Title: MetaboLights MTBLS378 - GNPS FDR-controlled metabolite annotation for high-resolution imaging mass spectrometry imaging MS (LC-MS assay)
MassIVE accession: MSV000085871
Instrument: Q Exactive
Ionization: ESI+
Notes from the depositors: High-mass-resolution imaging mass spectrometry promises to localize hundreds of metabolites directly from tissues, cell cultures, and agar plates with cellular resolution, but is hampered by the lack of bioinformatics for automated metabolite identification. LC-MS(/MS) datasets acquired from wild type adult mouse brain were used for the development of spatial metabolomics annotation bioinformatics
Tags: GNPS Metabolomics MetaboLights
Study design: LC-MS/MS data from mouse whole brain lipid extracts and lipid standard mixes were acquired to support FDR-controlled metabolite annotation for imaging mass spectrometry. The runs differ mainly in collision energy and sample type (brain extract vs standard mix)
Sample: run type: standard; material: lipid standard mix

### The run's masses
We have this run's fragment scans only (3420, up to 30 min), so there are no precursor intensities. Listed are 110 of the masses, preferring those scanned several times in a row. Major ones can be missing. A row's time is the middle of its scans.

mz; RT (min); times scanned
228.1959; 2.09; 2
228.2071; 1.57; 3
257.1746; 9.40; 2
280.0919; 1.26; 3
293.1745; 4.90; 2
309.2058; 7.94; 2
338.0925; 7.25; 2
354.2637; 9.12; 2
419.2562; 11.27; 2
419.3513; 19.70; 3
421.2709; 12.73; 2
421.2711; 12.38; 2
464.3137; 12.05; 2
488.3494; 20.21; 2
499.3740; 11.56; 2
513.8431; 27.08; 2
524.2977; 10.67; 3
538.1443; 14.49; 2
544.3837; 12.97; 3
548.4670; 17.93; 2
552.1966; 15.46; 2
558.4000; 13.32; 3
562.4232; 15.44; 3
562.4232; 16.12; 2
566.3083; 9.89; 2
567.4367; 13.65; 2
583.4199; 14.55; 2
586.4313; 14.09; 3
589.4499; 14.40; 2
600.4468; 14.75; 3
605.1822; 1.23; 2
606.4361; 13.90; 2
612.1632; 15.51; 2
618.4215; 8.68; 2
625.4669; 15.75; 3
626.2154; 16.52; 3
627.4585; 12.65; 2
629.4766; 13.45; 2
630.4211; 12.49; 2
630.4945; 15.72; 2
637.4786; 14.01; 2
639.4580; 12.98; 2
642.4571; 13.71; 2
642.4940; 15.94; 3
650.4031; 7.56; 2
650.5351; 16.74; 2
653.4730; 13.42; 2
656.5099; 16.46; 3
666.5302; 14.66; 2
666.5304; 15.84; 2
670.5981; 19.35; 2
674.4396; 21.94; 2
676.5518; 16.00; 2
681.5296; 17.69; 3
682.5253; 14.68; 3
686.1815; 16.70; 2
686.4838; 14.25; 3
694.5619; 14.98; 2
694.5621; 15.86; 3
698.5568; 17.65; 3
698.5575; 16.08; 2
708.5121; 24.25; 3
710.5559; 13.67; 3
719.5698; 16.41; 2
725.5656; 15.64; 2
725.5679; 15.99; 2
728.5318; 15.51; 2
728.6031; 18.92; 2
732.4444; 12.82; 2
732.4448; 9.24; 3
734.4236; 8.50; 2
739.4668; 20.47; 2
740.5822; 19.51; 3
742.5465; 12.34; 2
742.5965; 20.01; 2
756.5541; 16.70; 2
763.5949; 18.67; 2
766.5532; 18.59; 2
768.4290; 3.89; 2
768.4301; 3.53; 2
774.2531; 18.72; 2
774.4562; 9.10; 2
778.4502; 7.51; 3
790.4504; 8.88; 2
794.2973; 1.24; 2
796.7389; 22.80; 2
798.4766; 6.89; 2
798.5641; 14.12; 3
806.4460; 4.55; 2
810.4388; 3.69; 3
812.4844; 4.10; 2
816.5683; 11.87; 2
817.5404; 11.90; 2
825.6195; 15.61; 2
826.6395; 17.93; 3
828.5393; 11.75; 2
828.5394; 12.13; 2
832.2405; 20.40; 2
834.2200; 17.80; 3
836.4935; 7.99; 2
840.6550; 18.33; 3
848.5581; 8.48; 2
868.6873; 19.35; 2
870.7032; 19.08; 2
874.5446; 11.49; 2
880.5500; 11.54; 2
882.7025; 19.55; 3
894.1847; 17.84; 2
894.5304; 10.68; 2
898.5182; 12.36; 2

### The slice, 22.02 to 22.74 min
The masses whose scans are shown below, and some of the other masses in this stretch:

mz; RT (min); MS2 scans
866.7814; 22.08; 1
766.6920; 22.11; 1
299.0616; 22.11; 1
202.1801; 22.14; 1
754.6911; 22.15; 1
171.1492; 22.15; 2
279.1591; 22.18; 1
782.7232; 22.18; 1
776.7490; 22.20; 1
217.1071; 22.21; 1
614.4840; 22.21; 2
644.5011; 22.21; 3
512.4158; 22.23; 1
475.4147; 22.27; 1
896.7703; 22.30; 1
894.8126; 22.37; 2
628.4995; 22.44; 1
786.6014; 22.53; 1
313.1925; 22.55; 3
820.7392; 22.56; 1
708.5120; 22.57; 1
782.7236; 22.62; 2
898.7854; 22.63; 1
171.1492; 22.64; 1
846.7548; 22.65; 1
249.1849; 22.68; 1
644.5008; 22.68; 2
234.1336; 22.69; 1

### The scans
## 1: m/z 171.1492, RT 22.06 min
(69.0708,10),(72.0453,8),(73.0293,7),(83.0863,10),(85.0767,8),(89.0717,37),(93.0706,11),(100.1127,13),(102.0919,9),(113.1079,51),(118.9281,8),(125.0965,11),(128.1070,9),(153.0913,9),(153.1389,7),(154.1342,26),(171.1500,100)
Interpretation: Ion C9H19N2O+, likely [M+H]+ of C9H18N2O; structure open.
Peak formulas, by exact mass:
69.0708 C5H9+
72.0453 C3H6NO+ (C6H13N lost)
83.0863 C6H11+ (C3H8N2O lost)
85.0767 C4H9N2+ (C5H10O lost)
89.0717 C3H9N2O+ (C6H10 lost)
93.0706 C7H9+
100.1127 C6H14N+ (C3H5NO lost)
102.0919 C5H12NO+ (C4H7N lost)
113.1079 C6H13N2+ (C3H6O lost)
125.0965 C8H13O+ (CH6N2 lost)
128.1070 C7H14NO+ (C2H5N lost)
153.1389 C9H17N2+ (H2O lost)
171.1500 precursor

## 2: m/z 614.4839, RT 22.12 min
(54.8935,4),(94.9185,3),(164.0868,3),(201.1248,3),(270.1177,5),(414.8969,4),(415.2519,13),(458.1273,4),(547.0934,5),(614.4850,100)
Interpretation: Tentative composition C31H68NO10+. A better scan would help confirm this.

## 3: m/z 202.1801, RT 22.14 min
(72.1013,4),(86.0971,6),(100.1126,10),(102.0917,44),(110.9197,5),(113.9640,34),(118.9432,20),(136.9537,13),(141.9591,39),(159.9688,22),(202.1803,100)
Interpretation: The ion is C11H24NO2+.

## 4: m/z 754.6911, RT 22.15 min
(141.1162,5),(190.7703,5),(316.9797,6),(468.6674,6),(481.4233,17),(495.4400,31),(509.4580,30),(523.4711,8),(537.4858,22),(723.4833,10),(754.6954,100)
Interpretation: [M+NH4]+ of TG 43:0, C46H88O6 (rule-based lipid annotation).
Peak formulas, by exact mass:
495.4400 C31H59O4+
509.4580 C32H61O4+
523.4711 C33H63O4+
754.6954 precursor

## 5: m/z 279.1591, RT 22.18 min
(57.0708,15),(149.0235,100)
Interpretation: Tentative composition C16H23O4+.
Peak formulas, by exact mass:
57.0708 C4H9+
149.0235 C8H5O3+

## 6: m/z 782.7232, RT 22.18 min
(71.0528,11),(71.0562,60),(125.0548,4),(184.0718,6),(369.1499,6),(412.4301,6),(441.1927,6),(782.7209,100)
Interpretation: Tentative composition C48H96NO6+. A better scan would help confirm this.

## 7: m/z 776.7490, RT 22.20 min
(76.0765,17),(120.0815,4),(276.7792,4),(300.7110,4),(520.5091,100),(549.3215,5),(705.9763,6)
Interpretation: A weak lead: Cer 50:2;O3, C50H97NO4, [M+H]+. A better scan would help confirm this.
Peak formulas, by exact mass:
76.0765 C3H10NO+
520.5091 C34H66NO2+

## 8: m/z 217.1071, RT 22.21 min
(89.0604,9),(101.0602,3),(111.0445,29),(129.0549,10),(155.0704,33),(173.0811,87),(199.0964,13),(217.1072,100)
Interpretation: Ion C10H17O5+, likely [M+H]+ of C10H16O5; structure open. A better scan would help confirm this.
Peak formulas, by exact mass:
89.0604 C4H9O2+
111.0445 C6H7O2+
129.0549 C6H9O3+ (C4H8O2 lost)
155.0704 C8H11O3+ (C2H6O2 lost)
173.0811 C8H13O4+ (C2H4O lost)
199.0964 C10H15O4+ (H2O lost)
217.1072 precursor
Ranked candidates for C10H16O5 [M+H]+:
Lactone G (AA-DEG), O=C1CCCCC(=O)OCCOCCO1, p=0.45
other, p=0.55

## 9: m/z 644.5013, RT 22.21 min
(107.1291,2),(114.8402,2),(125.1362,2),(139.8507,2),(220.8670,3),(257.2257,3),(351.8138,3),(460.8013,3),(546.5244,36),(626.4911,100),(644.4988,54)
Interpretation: A weak lead: CerP 36:2;O2, C36H70NO6P, [M+H]+. A better scan would help confirm this.
Peak formulas, by exact mass:
546.5244 C36H68NO2+ (H3PO4 lost)
626.4911 C36H69NO5P+ (H2O lost)
644.4988 precursor

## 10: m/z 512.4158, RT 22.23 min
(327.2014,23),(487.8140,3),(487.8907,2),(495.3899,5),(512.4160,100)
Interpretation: Tentative composition C26H58NO8+. A better scan would help confirm this.
Peak formulas, by exact mass:
327.2014 C14H31O8+
495.3899 C26H55O8+ (NH3 lost)
512.4160 precursor
Ranked candidates for C26H54O8 [M+NH4]+:
Dodecylheptaglycol, CCCCCCCCCCCCOCCOCCOCCOCCOCCOCCOCCO, p=0.11
CCCCCCCCCCC(C)OCCOCCOCCOCCOCCOCCOCCO (in silico), p=0.04
CCCCCCCC(CCCC)OCCOCCOCCOCCOCCOCCOCCO, p=0.04
other, p=0.81

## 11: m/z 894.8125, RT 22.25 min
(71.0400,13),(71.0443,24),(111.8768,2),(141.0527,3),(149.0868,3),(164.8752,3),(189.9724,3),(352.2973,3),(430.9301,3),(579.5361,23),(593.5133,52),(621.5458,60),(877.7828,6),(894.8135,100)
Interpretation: Ion C55H108NO7+, likely [M+NH4]+ of C55H104O7; structure open.
Peak formulas, by exact mass:
579.5361 C37H71O4+
593.5133 C37H69O5+
621.5458 C39H73O5+
877.7828 C55H105O7+ (NH3 lost)
894.8135 precursor

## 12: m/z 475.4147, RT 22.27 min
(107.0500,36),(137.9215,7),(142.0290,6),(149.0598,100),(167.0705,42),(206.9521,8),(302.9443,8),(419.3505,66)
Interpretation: [M+H]+ of C31H54O3; a weak lead is octadecyl 3-(3-tert-butyl-4-hydroxyphenyl)propanoate, CCCCCCCCCCCCCCCCCCOC(=O)CCc1ccc(O)c(C(C)(C)C)c1 or something close to it. Class: Fatty Acyls.
Peak formulas, by exact mass:
107.0500 C7H7O+
149.0598 C9H9O2+
167.0705 C9H11O3+
Ranked candidates for C31H54O3 [M+H]+:
octadecyl 3-(3-tert-butyl-4-hydroxyphenyl)propanoate, CCCCCCCCCCCCCCCCCCOC(=O)CCc1ccc(O)c(C(C)(C)C)c1, p=0.34
tetradecyl 3-(3,5-ditert-butyl-4-hydroxyphenyl)propanoate, CCCCCCCCCCCCCCOC(=O)CCc1cc(C(C)(C)C)c(O)c(C(C)(C)C)c1, p=0.06
octadecan-2-yl 3-(3-tert-butyl-4-hydroxyphenyl)propanoate, CCCCCCCCCCCCCCCCC(C)OC(=O)CCc1ccc(O)c(C(C)(C)C)c1, p=0.04
octadecyl 3-(2-tert-butyl-4-hydroxyphenyl)propanoate, CCCCCCCCCCCCCCCCCCOC(=O)CCc1ccc(O)cc1C(C)(C)C, p=0.04
other, p=0.52

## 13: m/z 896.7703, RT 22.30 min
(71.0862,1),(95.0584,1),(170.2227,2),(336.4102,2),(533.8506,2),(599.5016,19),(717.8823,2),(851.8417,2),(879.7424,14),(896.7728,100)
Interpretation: Level 3: TG 54:6 | C57H98O6 | [M+NH4]+. Sum composition; the individual chains are not resolved.
Peak formulas, by exact mass:
71.0862 C5H11+
599.5016 C39H67O4+
879.7424 C57H99O6+ (NH3 lost)
896.7728 precursor

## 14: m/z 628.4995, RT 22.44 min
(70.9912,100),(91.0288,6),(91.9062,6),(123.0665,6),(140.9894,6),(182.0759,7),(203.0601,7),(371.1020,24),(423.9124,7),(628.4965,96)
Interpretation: Small ions: 123.0665 C5H7N4+, 91.0288 C5H3N2+.

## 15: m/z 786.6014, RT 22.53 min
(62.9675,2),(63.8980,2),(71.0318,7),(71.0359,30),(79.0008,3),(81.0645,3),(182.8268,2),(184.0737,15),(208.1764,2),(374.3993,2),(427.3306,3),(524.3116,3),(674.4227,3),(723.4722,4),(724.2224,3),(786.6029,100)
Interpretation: The ion is C44H85NO8P+. A better scan would help confirm this.

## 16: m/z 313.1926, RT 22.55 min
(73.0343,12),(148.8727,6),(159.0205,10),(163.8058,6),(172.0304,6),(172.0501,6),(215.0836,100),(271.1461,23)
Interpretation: Ion C17H30O3P+, likely [M+H]+ of C17H29O3P; structure open. Class: Benzene and substituted derivatives.
Peak formulas, by exact mass:
159.0205 C6H8O3P+
215.0836 C10H16O3P+ (C7H14 lost)
271.1461 C14H24O3P+ (C3H6 lost)

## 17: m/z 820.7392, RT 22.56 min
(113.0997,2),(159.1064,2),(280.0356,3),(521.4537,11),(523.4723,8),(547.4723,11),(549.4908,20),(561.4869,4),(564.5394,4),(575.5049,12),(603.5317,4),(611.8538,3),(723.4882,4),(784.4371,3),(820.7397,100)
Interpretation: Level 3: TG 48:2 | C51H94O6 | [M+NH4]+.
Peak formulas, by exact mass:
523.4723 C33H63O4+
547.4723 C35H63O4+
549.4908 C35H65O4+
561.4869 C36H65O4+
575.5049 C37H67O4+
820.7397 precursor

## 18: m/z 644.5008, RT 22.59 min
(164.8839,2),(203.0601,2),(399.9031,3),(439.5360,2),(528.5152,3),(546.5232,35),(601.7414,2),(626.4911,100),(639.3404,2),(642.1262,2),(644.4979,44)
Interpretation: A weak lead: CerP 36:2;O2, C36H70NO6P, [M+H]+. A better scan would help confirm this.
Peak formulas, by exact mass:
546.5232 C36H68NO2+ (H3PO4 lost)
626.4911 C36H69NO5P+ (H2O lost)
644.4979 precursor

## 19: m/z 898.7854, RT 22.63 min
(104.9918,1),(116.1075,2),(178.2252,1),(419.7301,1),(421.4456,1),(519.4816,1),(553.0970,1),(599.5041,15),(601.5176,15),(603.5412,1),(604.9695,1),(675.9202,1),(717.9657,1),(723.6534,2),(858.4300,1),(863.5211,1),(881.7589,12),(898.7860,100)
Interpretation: Tentative composition C57H104NO6+. A better scan would help confirm this.
Peak formulas, by exact mass:
599.5041 C39H67O4+
601.5176 C39H69O4+
881.7589 C57H101O6+ (NH3 lost)
898.7860 precursor

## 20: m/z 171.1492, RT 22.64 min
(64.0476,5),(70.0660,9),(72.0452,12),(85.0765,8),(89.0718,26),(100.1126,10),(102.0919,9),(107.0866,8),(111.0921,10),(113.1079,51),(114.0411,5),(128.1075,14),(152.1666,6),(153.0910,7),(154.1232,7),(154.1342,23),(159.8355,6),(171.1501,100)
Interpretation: Ion C9H19N2O+, likely [M+H]+ of C9H18N2O; structure open.
Peak formulas, by exact mass:
70.0660 C4H8N+
72.0452 C3H6NO+ (C6H13N lost)
85.0765 C4H9N2+ (C5H10O lost)
89.0718 C3H9N2O+ (C6H10 lost)
100.1126 C6H14N+ (C3H5NO lost)
102.0919 C5H12NO+ (C4H7N lost)
107.0866 C8H11+
111.0921 C6H11N2+ (C3H8O lost)
113.1079 C6H13N2+ (C3H6O lost)
128.1075 C7H14NO+ (C2H5N lost)
154.1232 C9H16NO+ (NH3 lost)
171.1501 precursor

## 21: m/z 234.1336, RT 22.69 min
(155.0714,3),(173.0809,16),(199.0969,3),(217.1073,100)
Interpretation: The ion is C10H20NO5+.
Peak formulas, by exact mass:
173.0809 C8H13O4+ (C2H7NO lost)
217.1073 C10H17O5+ (NH3 lost)

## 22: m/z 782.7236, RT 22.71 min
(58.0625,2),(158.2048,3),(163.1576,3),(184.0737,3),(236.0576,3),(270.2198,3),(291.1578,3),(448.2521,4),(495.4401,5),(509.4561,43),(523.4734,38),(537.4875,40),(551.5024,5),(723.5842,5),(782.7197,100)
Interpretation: Level 3: TG 45:0 | C48H92O6 | [M+NH4]+.
Peak formulas, by exact mass:
495.4401 C31H59O4+
509.4561 C32H61O4+
523.4734 C33H63O4+
537.4875 C34H65O4+
551.5024 C35H67O4+
782.7197 precursor

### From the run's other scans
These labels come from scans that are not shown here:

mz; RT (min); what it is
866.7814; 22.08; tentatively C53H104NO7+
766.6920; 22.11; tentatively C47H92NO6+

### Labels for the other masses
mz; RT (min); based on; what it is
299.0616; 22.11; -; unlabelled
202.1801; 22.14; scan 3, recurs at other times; probably C11H24NO2+ (perhaps background, or a peak's tail)
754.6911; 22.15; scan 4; TG 43:0, C46H88O6 [M+NH4]+
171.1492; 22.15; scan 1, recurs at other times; probably C9H18N2O [M+H]+ (perhaps background, or a peak's tail)
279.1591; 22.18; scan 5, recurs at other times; tentatively C16H23O4+ (perhaps background, or a peak's tail)
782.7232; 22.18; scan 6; tentatively C48H96NO6+
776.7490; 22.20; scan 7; tentatively Cer 50:2;O3, C50H97NO4 [M+H]+
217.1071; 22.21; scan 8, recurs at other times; probably C10H16O5 [M+H]+ (perhaps background, or a peak's tail)
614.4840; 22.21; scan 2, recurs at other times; tentatively C31H68NO10+ (perhaps background, or a peak's tail)
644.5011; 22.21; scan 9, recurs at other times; tentatively CerP 36:2;O2, C36H70NO6P [M+H]+ (perhaps background, or a peak's tail)
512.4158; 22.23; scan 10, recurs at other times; tentatively C26H58NO8+ (perhaps background, or a peak's tail)
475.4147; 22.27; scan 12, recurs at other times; tentatively octadecyl 3-(3-tert-butyl-4-hydroxyphenyl)propanoate or an isomer, C31H54O3 [M+H]+, usually a lab contaminant (perhaps background, or a peak's tail)
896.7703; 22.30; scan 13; TG 54:6, C57H98O6 [M+NH4]+
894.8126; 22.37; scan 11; probably C55H104O7 [M+NH4]+
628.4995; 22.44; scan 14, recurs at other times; unlabelled (perhaps background, or a peak's tail)
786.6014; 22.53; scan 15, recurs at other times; probably C44H85NO8P+ (perhaps background, or a peak's tail)
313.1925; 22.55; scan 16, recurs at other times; probably C17H29O3P [M+H]+ (perhaps background, or a peak's tail)
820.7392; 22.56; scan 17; TG 48:2, C51H94O6 [M+NH4]+
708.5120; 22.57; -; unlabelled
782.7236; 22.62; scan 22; TG 45:0, C48H92O6 [M+NH4]+
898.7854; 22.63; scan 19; tentatively C57H104NO6+
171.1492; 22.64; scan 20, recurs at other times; probably C9H18N2O [M+H]+ (perhaps background, or a peak's tail)
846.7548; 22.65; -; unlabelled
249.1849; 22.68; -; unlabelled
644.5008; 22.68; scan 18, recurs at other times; tentatively CerP 36:2;O2, C36H70NO6P [M+H]+ (perhaps background, or a peak's tail)
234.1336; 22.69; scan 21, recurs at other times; C10H20NO5+ (perhaps background, or a peak's tail)